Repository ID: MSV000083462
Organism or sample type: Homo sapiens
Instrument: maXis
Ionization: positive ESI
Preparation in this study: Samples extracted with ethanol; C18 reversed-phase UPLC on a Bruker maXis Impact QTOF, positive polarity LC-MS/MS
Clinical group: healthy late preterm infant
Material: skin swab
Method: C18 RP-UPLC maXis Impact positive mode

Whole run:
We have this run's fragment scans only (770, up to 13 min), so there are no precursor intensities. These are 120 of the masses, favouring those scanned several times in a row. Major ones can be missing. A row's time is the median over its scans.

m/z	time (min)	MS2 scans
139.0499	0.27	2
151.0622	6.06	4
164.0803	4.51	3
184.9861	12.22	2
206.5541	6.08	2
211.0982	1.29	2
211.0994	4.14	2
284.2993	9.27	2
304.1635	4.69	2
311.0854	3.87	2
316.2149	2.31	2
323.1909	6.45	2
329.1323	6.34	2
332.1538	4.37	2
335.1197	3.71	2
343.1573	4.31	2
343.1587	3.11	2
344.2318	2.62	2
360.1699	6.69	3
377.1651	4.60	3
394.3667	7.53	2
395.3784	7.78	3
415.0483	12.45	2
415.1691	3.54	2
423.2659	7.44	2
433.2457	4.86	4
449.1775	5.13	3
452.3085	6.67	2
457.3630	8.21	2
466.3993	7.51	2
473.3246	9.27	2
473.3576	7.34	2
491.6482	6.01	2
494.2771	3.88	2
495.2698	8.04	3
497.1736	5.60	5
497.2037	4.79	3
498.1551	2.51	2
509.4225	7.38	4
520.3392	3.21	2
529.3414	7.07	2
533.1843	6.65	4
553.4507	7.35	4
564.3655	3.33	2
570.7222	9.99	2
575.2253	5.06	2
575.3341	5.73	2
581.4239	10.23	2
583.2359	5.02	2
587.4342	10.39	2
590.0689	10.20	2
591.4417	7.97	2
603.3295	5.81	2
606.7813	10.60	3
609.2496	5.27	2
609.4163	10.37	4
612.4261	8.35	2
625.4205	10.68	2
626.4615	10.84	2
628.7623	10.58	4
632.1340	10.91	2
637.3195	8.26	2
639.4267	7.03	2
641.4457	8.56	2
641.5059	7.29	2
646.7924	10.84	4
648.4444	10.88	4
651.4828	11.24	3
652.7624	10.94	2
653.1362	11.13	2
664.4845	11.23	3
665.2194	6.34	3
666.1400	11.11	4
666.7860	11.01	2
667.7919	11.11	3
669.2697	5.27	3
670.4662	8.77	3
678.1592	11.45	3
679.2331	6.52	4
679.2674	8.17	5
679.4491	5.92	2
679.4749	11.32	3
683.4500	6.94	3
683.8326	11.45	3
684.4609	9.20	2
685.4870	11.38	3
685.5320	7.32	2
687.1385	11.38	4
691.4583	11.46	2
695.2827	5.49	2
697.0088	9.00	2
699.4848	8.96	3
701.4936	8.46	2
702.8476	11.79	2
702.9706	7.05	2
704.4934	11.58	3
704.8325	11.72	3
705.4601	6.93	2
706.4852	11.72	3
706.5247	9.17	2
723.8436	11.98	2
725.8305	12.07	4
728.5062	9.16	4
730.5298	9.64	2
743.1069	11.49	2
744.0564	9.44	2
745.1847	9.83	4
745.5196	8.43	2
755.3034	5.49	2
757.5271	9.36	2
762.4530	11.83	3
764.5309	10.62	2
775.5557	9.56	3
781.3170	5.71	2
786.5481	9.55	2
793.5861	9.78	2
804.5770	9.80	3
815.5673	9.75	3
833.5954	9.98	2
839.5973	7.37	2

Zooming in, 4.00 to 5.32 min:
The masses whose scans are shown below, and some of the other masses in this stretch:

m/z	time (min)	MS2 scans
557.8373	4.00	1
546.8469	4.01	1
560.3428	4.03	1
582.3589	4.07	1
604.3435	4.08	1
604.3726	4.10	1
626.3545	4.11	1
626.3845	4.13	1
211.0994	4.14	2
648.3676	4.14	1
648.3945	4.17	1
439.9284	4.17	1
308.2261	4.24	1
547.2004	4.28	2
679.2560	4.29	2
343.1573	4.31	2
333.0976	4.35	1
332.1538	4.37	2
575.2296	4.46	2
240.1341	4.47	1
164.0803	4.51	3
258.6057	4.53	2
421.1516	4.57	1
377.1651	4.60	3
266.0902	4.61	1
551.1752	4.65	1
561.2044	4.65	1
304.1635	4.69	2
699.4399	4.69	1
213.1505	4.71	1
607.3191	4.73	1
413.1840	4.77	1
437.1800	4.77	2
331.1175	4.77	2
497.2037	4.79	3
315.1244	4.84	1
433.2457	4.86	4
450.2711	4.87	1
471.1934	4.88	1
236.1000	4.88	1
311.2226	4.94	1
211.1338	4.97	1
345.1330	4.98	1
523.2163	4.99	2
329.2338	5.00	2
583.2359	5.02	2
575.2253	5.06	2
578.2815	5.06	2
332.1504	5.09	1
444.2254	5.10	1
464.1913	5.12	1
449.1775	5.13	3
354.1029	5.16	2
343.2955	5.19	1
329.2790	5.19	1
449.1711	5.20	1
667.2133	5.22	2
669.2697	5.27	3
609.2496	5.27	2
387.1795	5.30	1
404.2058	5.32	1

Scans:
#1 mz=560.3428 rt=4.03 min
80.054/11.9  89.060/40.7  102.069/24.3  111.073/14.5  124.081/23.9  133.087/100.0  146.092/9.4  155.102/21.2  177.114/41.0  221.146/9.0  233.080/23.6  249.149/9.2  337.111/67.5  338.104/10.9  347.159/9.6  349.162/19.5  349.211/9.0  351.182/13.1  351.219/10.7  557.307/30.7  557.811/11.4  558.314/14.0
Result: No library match. Formula: undetermined. By mass alone: 89.060 C4H9O2+. Often a marker: 89.060 (polyethylene glycol unit); isomers are possible.

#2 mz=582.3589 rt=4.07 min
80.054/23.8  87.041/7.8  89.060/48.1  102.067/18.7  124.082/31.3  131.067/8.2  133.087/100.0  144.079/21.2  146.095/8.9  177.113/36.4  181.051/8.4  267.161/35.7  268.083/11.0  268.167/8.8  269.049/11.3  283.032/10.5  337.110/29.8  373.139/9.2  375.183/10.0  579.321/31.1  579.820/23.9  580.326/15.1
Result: Ion formula probably C38H48NO4+. Another ion of the same compound would help confirm this. Confidence 0.62.
Annotated peaks:
  144.079 = C10H10N+
  146.095 = C10H12N+
  181.051 = C9H9O4+
  267.161 = C15H23O4+

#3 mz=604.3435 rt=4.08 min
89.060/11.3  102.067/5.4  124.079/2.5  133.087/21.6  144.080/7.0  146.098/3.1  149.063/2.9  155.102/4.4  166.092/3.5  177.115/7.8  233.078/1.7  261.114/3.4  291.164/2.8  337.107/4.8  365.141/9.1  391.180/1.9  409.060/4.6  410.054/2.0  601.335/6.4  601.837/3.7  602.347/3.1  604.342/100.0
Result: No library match. Formula: undetermined. By mass alone: 89.060 C4H9O2+. Often a marker: 89.060 (polyethylene glycol unit); isomers are possible.

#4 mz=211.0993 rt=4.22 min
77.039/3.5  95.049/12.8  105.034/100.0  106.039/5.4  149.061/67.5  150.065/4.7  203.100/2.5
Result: Likely 2-(2-Hydroxyethoxy)ethyl benzoate, O=C(OCCOCCO)c1ccccc1 (C11H14O4, [M+H]+). Confidence 0.75. Likely class: Benzene and substituted derivatives.
Annotated peaks:
  95.049 = C6H7O+
  105.034 = C7H5O+ benzoyl
  149.061 = C9H9O2+ loss of C2H6O2
Ranked candidates for C11H14O4 [M+H]+:
  2-(2-Hydroxyethoxy)ethyl benzoate, O=C(OCCOCCO)c1ccccc1 (75%)
  something else (25%)

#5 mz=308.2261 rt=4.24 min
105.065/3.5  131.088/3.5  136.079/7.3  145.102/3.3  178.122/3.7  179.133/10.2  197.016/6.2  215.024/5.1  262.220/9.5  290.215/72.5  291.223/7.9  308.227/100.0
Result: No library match. Ranked ion formulas (unconfirmed): C15H34NO3S+ 0.13. Neutral losses: H2O to 290.215, CH2O2 to 262.220.

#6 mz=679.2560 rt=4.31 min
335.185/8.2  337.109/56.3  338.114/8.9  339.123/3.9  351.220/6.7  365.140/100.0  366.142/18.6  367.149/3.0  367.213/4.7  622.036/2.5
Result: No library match. Ranked ion formulas (unconfirmed): C33H43O15+ 0.16; C40H39O10+ 0.08.

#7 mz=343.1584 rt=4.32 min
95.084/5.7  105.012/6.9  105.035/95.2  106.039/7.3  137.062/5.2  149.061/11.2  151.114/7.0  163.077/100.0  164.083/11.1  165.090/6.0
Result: Tentatively Di(propylene glycol) dibenzoate, CC(COCC(C)OC(=O)c1ccccc1)OC(=O)c1ccccc1 (C20H22O5, [M+H]+). Confidence 0.60. Likely class: Benzene and substituted derivatives.
Annotated peaks:
  95.084 = C7H11+
  105.035 = C7H5O+
  149.061 = C9H9O2+
  163.077 = C10H11O2+
  165.090 = C10H13O2+
Ranked candidates for C20H22O5 [M+H]+:
  Di(propylene glycol) dibenzoate, CC(COCC(C)OC(=O)c1ccccc1)OC(=O)c1ccccc1 (60%)
  2-(2-benzoyloxypropoxy)propyl benzoate, CC(COC(=O)c1ccccc1)OCC(C)OC(=O)c1ccccc1 (11%)
  3-(3-benzoyloxypropoxy)propyl benzoate, O=C(OCCCOCCCOC(=O)c1ccccc1)c1ccccc1 (10%)
  2-(1-benzoyloxypropan-2-yloxy)propyl benzoate, CC(COC(=O)c1ccccc1)OC(C)COC(=O)c1ccccc1 (9%)
  something else (10%)

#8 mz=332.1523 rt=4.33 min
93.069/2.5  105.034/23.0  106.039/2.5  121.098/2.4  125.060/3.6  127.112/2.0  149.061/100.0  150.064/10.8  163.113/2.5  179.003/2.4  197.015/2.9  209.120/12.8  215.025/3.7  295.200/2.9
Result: Likely Diethylene glycol dibenzoate, O=C(OCCOCCOC(=O)c1ccccc1)c1ccccc1 (C18H18O5, [M+NH4]+). Confidence 0.85. Likely class: Benzene and substituted derivatives. This scan alone may not settle the call.
Annotated peaks:
  105.034 = C7H5O+ benzoyl
  149.061 = C9H9O2+
  209.120 = C12H17O3+
Ranked candidates for C18H18O5 [M+NH4]+:
  Diethylene glycol dibenzoate, O=C(OCCOCCOC(=O)c1ccccc1)c1ccccc1 (85%)
  something else (15%)

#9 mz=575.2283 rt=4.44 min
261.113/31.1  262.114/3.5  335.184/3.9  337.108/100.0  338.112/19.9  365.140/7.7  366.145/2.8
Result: Ion formula probably C31H36NaO9+. Confidence 0.60.

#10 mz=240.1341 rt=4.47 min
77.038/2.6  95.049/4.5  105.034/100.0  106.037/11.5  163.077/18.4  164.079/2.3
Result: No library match. Ranked ion formulas (unconfirmed): C11H18N3O3+ 0.75. If right, neutral C11H17N3O3, [M+H]+. Assuming C11H18N3O3+: assigned product ions: 163.077 C10H11O2+, 105.034 C7H5O+, 95.049 C6H7O+.

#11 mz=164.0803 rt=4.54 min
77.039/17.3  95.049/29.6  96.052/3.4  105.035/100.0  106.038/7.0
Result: The ion is C10H11O2+. What was isolated is the M+1 isotope of that ion. Confidence 0.93.

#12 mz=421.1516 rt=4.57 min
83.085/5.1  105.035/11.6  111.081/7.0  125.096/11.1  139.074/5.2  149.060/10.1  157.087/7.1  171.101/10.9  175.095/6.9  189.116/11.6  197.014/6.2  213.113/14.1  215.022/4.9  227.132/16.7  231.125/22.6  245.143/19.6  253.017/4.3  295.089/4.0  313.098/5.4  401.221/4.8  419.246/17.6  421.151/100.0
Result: Ion formula probably C19H26NaO9+. This scan alone may not settle the call.

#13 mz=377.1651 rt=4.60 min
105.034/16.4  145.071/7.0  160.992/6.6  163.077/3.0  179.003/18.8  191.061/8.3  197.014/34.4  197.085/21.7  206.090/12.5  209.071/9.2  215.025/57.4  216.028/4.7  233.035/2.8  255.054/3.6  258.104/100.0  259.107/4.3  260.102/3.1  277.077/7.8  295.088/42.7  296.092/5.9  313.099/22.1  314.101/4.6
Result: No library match. Ranked ion formulas (unconfirmed): C18H25N4O3S+ 0.11.

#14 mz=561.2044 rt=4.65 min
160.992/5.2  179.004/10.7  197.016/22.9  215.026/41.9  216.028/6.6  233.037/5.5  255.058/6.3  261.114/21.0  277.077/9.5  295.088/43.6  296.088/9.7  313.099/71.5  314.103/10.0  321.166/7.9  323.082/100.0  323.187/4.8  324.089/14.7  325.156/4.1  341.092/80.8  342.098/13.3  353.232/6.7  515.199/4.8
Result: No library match. Ranked ion formulas (unconfirmed): C27H33N2O11+ 0.10.

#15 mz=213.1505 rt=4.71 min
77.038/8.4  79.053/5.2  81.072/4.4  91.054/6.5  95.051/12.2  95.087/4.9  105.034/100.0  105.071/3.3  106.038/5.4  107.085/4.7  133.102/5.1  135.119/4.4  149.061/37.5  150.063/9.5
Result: The ion is C12H21O3+. This scan alone may not settle the call. Confidence 0.94.
Annotated peaks:
  77.038 = C6H5+
  79.053 = C6H7+
  91.054 = C7H7+
  95.051 = C6H7O+
  95.087 = C7H11+
  105.034 = C7H5O+
  107.085 = C8H11+
  133.102 = C10H13+

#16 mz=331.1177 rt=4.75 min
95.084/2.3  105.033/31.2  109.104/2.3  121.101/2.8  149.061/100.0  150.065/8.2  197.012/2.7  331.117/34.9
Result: C18H19O6+; most likely C18H18O6 as [M+H]+. No structure assigned. Confidence 0.94. Likely class: Benzene and substituted derivatives.
Annotated peaks:
  105.033 = C7H5O+
  149.061 = C9H9O2+
  331.117 = C18H19O6+ precursor
Ranked candidates for C18H18O6 [M+H]+:
  O=C(OCCOOCCOC(=O)c1ccccc1)c1ccccc1 (in silico) (11%)
  O=C(OCCOCCOC(=O)c1ccccc1O)c1ccccc1 (in silico) (4%)
  something else (85%)

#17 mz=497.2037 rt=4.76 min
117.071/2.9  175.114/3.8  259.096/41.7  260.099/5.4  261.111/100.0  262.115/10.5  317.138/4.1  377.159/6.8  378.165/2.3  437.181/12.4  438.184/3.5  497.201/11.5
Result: C22H34NaO11+; most likely C22H34O11 as [M+Na]+. No structure assigned. This scan alone may not settle the call. Confidence 0.85.
Annotated peaks:
  317.138 = C16H22NaO5+
  497.201 = C22H34NaO11+ precursor

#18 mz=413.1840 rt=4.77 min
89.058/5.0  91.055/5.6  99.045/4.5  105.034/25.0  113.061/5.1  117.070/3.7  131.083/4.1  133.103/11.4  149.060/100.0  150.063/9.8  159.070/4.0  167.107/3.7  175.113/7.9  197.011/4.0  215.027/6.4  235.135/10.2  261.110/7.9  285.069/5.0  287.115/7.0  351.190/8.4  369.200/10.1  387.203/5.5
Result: Ion formula probably C20H29O9+. Confidence 0.66.
Annotated peaks:
  89.058 = C4H9O2+
  91.055 = C7H7+
  99.045 = C5H7O2+
  105.034 = C7H5O+
  113.061 = C6H9O2+
  133.103 = C10H13+
  149.060 = C9H9O2+
  175.113 = C12H15O+
  197.011 = C8H5O6+
  235.135 = C14H19O3+
  261.110 = C15H17O4+
  287.115 = C13H19O7+

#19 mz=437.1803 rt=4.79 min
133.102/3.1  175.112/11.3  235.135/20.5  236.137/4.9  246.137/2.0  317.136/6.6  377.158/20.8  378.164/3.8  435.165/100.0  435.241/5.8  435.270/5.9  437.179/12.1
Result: C20H30NaO9+; most likely C20H30O9 as [M+Na]+. No structure assigned.

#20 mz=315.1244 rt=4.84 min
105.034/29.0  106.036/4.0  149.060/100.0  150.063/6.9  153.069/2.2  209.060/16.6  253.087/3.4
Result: Likely Diethylene glycol dibenzoate, O=C(OCCOCCOC(=O)c1ccccc1)c1ccccc1 or a close isomer (C18H18O5, [M+H]+). Confidence 0.88.
Annotated peaks:
  105.034 = C7H5O+
  149.060 = C9H9O2+
  209.060 = C14H9O2+
Ranked candidates for C18H18O5 [M+H]+:
  Diethylene glycol dibenzoate, O=C(OCCOCCOC(=O)c1ccccc1)c1ccccc1 (48%)
  something else (52%)

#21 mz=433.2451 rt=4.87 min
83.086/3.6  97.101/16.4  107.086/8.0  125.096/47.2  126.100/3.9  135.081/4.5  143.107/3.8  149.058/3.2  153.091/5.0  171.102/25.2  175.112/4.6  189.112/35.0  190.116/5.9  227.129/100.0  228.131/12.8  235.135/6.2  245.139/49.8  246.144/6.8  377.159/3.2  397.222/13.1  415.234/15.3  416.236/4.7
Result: Probably not a sample metabolite as such: magnesium adduct ion, MgC18H39N3O5S+. Confidence 0.54.

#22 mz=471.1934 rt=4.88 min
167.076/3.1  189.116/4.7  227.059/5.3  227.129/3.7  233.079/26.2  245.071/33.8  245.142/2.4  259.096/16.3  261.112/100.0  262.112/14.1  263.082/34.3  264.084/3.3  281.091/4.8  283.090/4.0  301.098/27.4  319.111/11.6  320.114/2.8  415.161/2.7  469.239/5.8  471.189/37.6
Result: C24H32NaO8+; most likely C24H32O8 as [M+Na]+. No structure assigned. This scan alone may not settle the call. Confidence 0.72.

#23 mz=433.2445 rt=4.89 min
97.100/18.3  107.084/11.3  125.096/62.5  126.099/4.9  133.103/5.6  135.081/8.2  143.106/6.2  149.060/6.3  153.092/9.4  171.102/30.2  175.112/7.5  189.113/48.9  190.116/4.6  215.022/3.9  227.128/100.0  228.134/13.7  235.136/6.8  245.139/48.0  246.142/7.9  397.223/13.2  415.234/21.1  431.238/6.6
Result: Ion formula probably C21H37O9+.
Annotated peaks:
  97.100 = C7H13+
  107.084 = C8H11+
  125.096 = C8H13O+
  133.103 = C10H13+
  135.081 = C9H11O+
  143.106 = C8H15O2+
  149.060 = C9H9O2+
  153.092 = C9H13O2+
  171.102 = C9H15O3+
  175.112 = C12H15O+
  189.113 = C9H17O4+
  227.128 = C12H19O4+
  235.136 = C14H19O3+
  245.139 = C12H21O5+
  397.223 = C21H33O7+ loss of 2 H2O
  415.234 = C21H35O8+ loss of H2O

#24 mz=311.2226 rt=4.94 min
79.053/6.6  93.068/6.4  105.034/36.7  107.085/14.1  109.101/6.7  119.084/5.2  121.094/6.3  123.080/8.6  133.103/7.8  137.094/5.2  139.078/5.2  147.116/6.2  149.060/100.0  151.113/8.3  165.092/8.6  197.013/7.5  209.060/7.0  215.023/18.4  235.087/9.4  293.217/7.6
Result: C18H31O4+; most likely C18H30O4 as [M+H]+. No structure assigned. Confidence 0.76.
Annotated peaks:
  79.053 = C6H7+
  105.034 = C7H5O+
  107.085 = C8H11+
  109.101 = C8H13+
  123.080 = C8H11O+
  147.116 = C11H15+
  149.060 = C9H9O2+
  151.113 = C10H15O+
  165.092 = C10H13O2+

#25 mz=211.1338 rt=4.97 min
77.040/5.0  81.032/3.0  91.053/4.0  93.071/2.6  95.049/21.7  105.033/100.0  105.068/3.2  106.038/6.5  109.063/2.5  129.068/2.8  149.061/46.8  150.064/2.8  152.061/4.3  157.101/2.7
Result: Ion formula probably C12H19O3+. This scan alone may not settle the call. Confidence 0.81.
Annotated peaks:
  77.040 = C6H5+
  91.053 = C7H7+
  95.049 = C6H7O+
  105.033 = C7H5O+
  149.061 = C9H9O2+

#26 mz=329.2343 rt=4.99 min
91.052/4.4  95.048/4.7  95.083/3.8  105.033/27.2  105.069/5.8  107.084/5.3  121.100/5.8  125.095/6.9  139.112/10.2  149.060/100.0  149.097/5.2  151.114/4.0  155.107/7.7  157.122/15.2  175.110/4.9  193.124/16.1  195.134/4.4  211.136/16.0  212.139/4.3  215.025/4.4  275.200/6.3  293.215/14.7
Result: A weak lead: FA 18:2;O3, C18H32O5, [M+H]+. Confidence 0.57.
Annotated peaks:
  95.048 = C6H7O+
  105.033 = C7H5O+
  105.069 = C8H9+
  107.084 = C8H11+
  121.100 = C9H13+
  125.095 = C8H13O+
  139.112 = C9H15O+
  149.060 = C9H9O2+
  149.097 = C10H13O+
  155.107 = C9H15O2+
  157.122 = C9H17O2+
  211.136 = C12H19O3+
  275.200 = C18H27O2+ loss of 3 H2O
  293.215 = C18H29O3+ loss of 2 H2O

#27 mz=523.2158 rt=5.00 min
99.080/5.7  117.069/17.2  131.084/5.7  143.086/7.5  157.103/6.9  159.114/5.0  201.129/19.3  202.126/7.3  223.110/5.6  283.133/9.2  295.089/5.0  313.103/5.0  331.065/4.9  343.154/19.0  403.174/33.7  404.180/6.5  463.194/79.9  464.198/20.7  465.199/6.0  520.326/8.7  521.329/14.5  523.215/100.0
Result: Ion formula probably C24H36NaO11+. This scan alone may not settle the call. Confidence 0.79.
Annotated peaks:
  99.080 = C6H11O+
  143.086 = C11H11+
  157.103 = C12H13+
  201.129 = C14H17O+
  313.103 = C16H18NaO5+
  343.154 = C18H24NaO5+
  463.194 = C22H32NaO9+ loss of C2H4O2
  523.215 = C24H36NaO11+ precursor

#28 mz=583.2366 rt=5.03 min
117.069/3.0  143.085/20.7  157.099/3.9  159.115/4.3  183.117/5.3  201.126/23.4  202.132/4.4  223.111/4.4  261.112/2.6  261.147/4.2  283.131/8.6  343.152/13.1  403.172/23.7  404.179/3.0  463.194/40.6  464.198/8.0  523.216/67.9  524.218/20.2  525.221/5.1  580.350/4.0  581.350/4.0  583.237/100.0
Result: Ion formula probably C26H40NaO13+. Confidence 0.58.
Annotated peaks:
  143.085 = C11H11+
  343.152 = C18H24NaO5+
  403.172 = C20H28NaO7+
  523.216 = C24H36NaO11+ loss of C2H4O2
  583.237 = C26H40NaO13+ precursor

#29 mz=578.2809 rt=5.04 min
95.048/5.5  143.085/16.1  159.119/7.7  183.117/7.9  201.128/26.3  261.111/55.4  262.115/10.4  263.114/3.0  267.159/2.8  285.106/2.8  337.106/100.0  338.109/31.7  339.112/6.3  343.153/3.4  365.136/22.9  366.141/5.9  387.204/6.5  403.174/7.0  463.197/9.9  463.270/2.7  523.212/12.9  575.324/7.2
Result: The ion is C26H44NO13+. This scan alone may not settle the call.

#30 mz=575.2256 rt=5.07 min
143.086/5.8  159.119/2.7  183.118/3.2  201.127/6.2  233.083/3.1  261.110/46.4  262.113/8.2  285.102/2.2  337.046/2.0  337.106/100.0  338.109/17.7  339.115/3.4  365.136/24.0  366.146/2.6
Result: Ion formula probably C31H36NaO9+. Confidence 0.60.
Annotated peaks:
  143.086 = C11H11+

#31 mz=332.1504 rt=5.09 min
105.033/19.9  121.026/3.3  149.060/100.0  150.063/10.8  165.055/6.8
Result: Likely Diethylene glycol dibenzoate, O=C(OCCOCCOC(=O)c1ccccc1)c1ccccc1 (C18H18O5, [M+NH4]+). Confidence 0.83. Likely class: Benzene and substituted derivatives. This scan alone may not settle the call.
Annotated peaks:
  105.033 = C7H5O+ benzoyl
  149.060 = C9H9O2+
  165.055 = C9H9O3+
Ranked candidates for C18H18O5 [M+NH4]+:
  Diethylene glycol dibenzoate, O=C(OCCOCCOC(=O)c1ccccc1)c1ccccc1 (83%)
  something else (17%)

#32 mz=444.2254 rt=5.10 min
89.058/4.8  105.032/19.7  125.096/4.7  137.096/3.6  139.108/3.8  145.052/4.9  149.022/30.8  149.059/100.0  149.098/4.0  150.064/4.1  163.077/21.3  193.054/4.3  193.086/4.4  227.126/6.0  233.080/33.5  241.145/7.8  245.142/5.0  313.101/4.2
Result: C21H34NO9+; most likely C21H30O9 as [M+NH4]+. No structure assigned. This scan alone may not settle the call. Confidence 0.73.
Annotated peaks:
  125.096 = C8H13O+
  149.022 = C8H5O3+
  149.059 = C9H9O2+
  163.077 = C10H11O2+
  193.086 = C11H13O3+
  227.126 = C12H19O4+
  233.080 = C13H13O4+
  241.145 = C13H21O4+

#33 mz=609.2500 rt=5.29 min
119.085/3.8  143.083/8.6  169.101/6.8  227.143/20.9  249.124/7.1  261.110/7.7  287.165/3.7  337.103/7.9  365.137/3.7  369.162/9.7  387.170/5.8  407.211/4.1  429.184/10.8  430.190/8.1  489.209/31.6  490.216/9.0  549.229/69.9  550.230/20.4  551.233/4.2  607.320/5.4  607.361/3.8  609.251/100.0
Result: C28H42NaO13+; most likely C28H42O13 as [M+Na]+. No structure assigned. Confidence 0.96.
Annotated peaks:
  249.124 = C16H18NaO+
  387.170 = C18H27O9+
  407.211 = C22H31O7+
  549.229 = C26H38NaO11+ loss of C2H4O2
  609.251 = C28H42NaO13+ precursor

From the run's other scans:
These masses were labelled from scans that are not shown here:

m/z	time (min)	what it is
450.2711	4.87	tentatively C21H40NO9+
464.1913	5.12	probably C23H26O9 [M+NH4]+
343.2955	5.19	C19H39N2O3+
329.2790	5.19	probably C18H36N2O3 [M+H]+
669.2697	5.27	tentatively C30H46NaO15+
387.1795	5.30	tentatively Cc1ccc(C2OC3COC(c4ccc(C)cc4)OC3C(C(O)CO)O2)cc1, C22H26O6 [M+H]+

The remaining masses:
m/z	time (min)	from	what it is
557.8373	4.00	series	likely an ethoxylated polymer, in a series with steps of C2H4O
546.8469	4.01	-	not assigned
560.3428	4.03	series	likely an ethoxylated polymer, in a series with steps of C2H4O
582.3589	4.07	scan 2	tentatively C38H48NO4+, in a PEG-type series, so probably a contaminant
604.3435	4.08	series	likely an ethoxylated polymer, in a series with steps of C2H4O
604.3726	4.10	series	likely an ethoxylated polymer, in a series with steps of C2H4O
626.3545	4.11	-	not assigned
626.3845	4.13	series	likely an ethoxylated polymer, in a series with steps of C2H4O
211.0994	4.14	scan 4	likely 2-(2-Hydroxyethoxy)ethyl benzoate, C11H14O4 [M+H]+, usually a lab contaminant
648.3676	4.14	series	likely an ethoxylated polymer, in a series with steps of C2H4O
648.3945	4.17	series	likely an ethoxylated polymer, in a series with steps of C2H4O
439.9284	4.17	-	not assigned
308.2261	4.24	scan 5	not assigned
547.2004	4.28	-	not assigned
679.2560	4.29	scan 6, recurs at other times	not assigned (perhaps background, or a peak's tail)
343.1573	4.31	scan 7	tentatively Di(propylene glycol) dibenzoate, C20H22O5 [M+H]+, usually a lab contaminant
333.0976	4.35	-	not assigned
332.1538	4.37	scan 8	likely Diethylene glycol dibenzoate, C18H18O5 [M+NH4]+, usually a lab contaminant
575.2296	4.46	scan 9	tentatively C31H36NaO9+
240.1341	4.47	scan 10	not assigned
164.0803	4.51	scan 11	perhaps an isotope peak of C10H11O2+
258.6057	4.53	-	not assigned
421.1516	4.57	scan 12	tentatively C19H26NaO9+
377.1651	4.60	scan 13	not assigned
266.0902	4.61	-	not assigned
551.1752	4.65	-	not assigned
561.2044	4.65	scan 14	not assigned
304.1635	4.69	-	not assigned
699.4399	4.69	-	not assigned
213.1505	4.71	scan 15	probably C12H21O3+
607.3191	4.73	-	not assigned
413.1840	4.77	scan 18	tentatively C20H29O9+
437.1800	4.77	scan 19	probably C20H30O9 [M+Na]+
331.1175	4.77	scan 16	probably C18H18O6 [M+H]+
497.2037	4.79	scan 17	probably C22H34O11 [M+Na]+
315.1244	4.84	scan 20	likely Diethylene glycol dibenzoate or an isomer, C18H18O5 [M+H]+, usually a lab contaminant
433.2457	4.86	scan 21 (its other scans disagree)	probably a magnesium adduct ion
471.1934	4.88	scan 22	probably C24H32O8 [M+Na]+
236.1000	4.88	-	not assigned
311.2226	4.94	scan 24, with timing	probably [M+H-H2O]+ of the molecule that gives 329.2338 (tentatively FA 18:2;O3)
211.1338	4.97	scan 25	tentatively C12H19O3+
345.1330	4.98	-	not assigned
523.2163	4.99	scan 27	tentatively C24H36NaO11+
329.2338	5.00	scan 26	tentatively FA 18:2;O3, C18H32O5 [M+H]+
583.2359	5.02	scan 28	tentatively C26H40NaO13+
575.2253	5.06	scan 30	tentatively C31H36NaO9+
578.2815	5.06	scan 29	probably C26H44NO13+
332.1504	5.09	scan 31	likely Diethylene glycol dibenzoate, C18H18O5 [M+NH4]+, usually a lab contaminant
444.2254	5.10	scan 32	probably C21H30O9 [M+NH4]+
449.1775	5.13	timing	probably [M+Na]+ of the molecule that gives 444.2254 (C21H30O9)
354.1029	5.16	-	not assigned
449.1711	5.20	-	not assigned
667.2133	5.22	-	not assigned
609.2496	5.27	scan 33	probably C28H42O13 [M+Na]+
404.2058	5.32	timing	probably [M+NH4]+ of the molecule that gives 387.1795 (C22H26O6)

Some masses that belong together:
- At 5.00 min, 2 masses probably come from one molecule, tentatively FA 18:2;O3 (C18H32O5): 329.2338 [M+H]+ and 311.2226 [M+H-H2O]+.
- At 5.10 min, 2 masses probably come from one molecule, C21H30O9: 444.2254 [M+NH4]+ and 449.1775 [M+Na]+.
- At 5.30 min, 2 masses probably come from one molecule, tentatively Cc1ccc(C2OC3COC(c4ccc(C)cc4)OC3C(C(O)CO)O2)cc1 (C22H26O6): 387.1795 [M+H]+ and 404.2058 [M+NH4]+.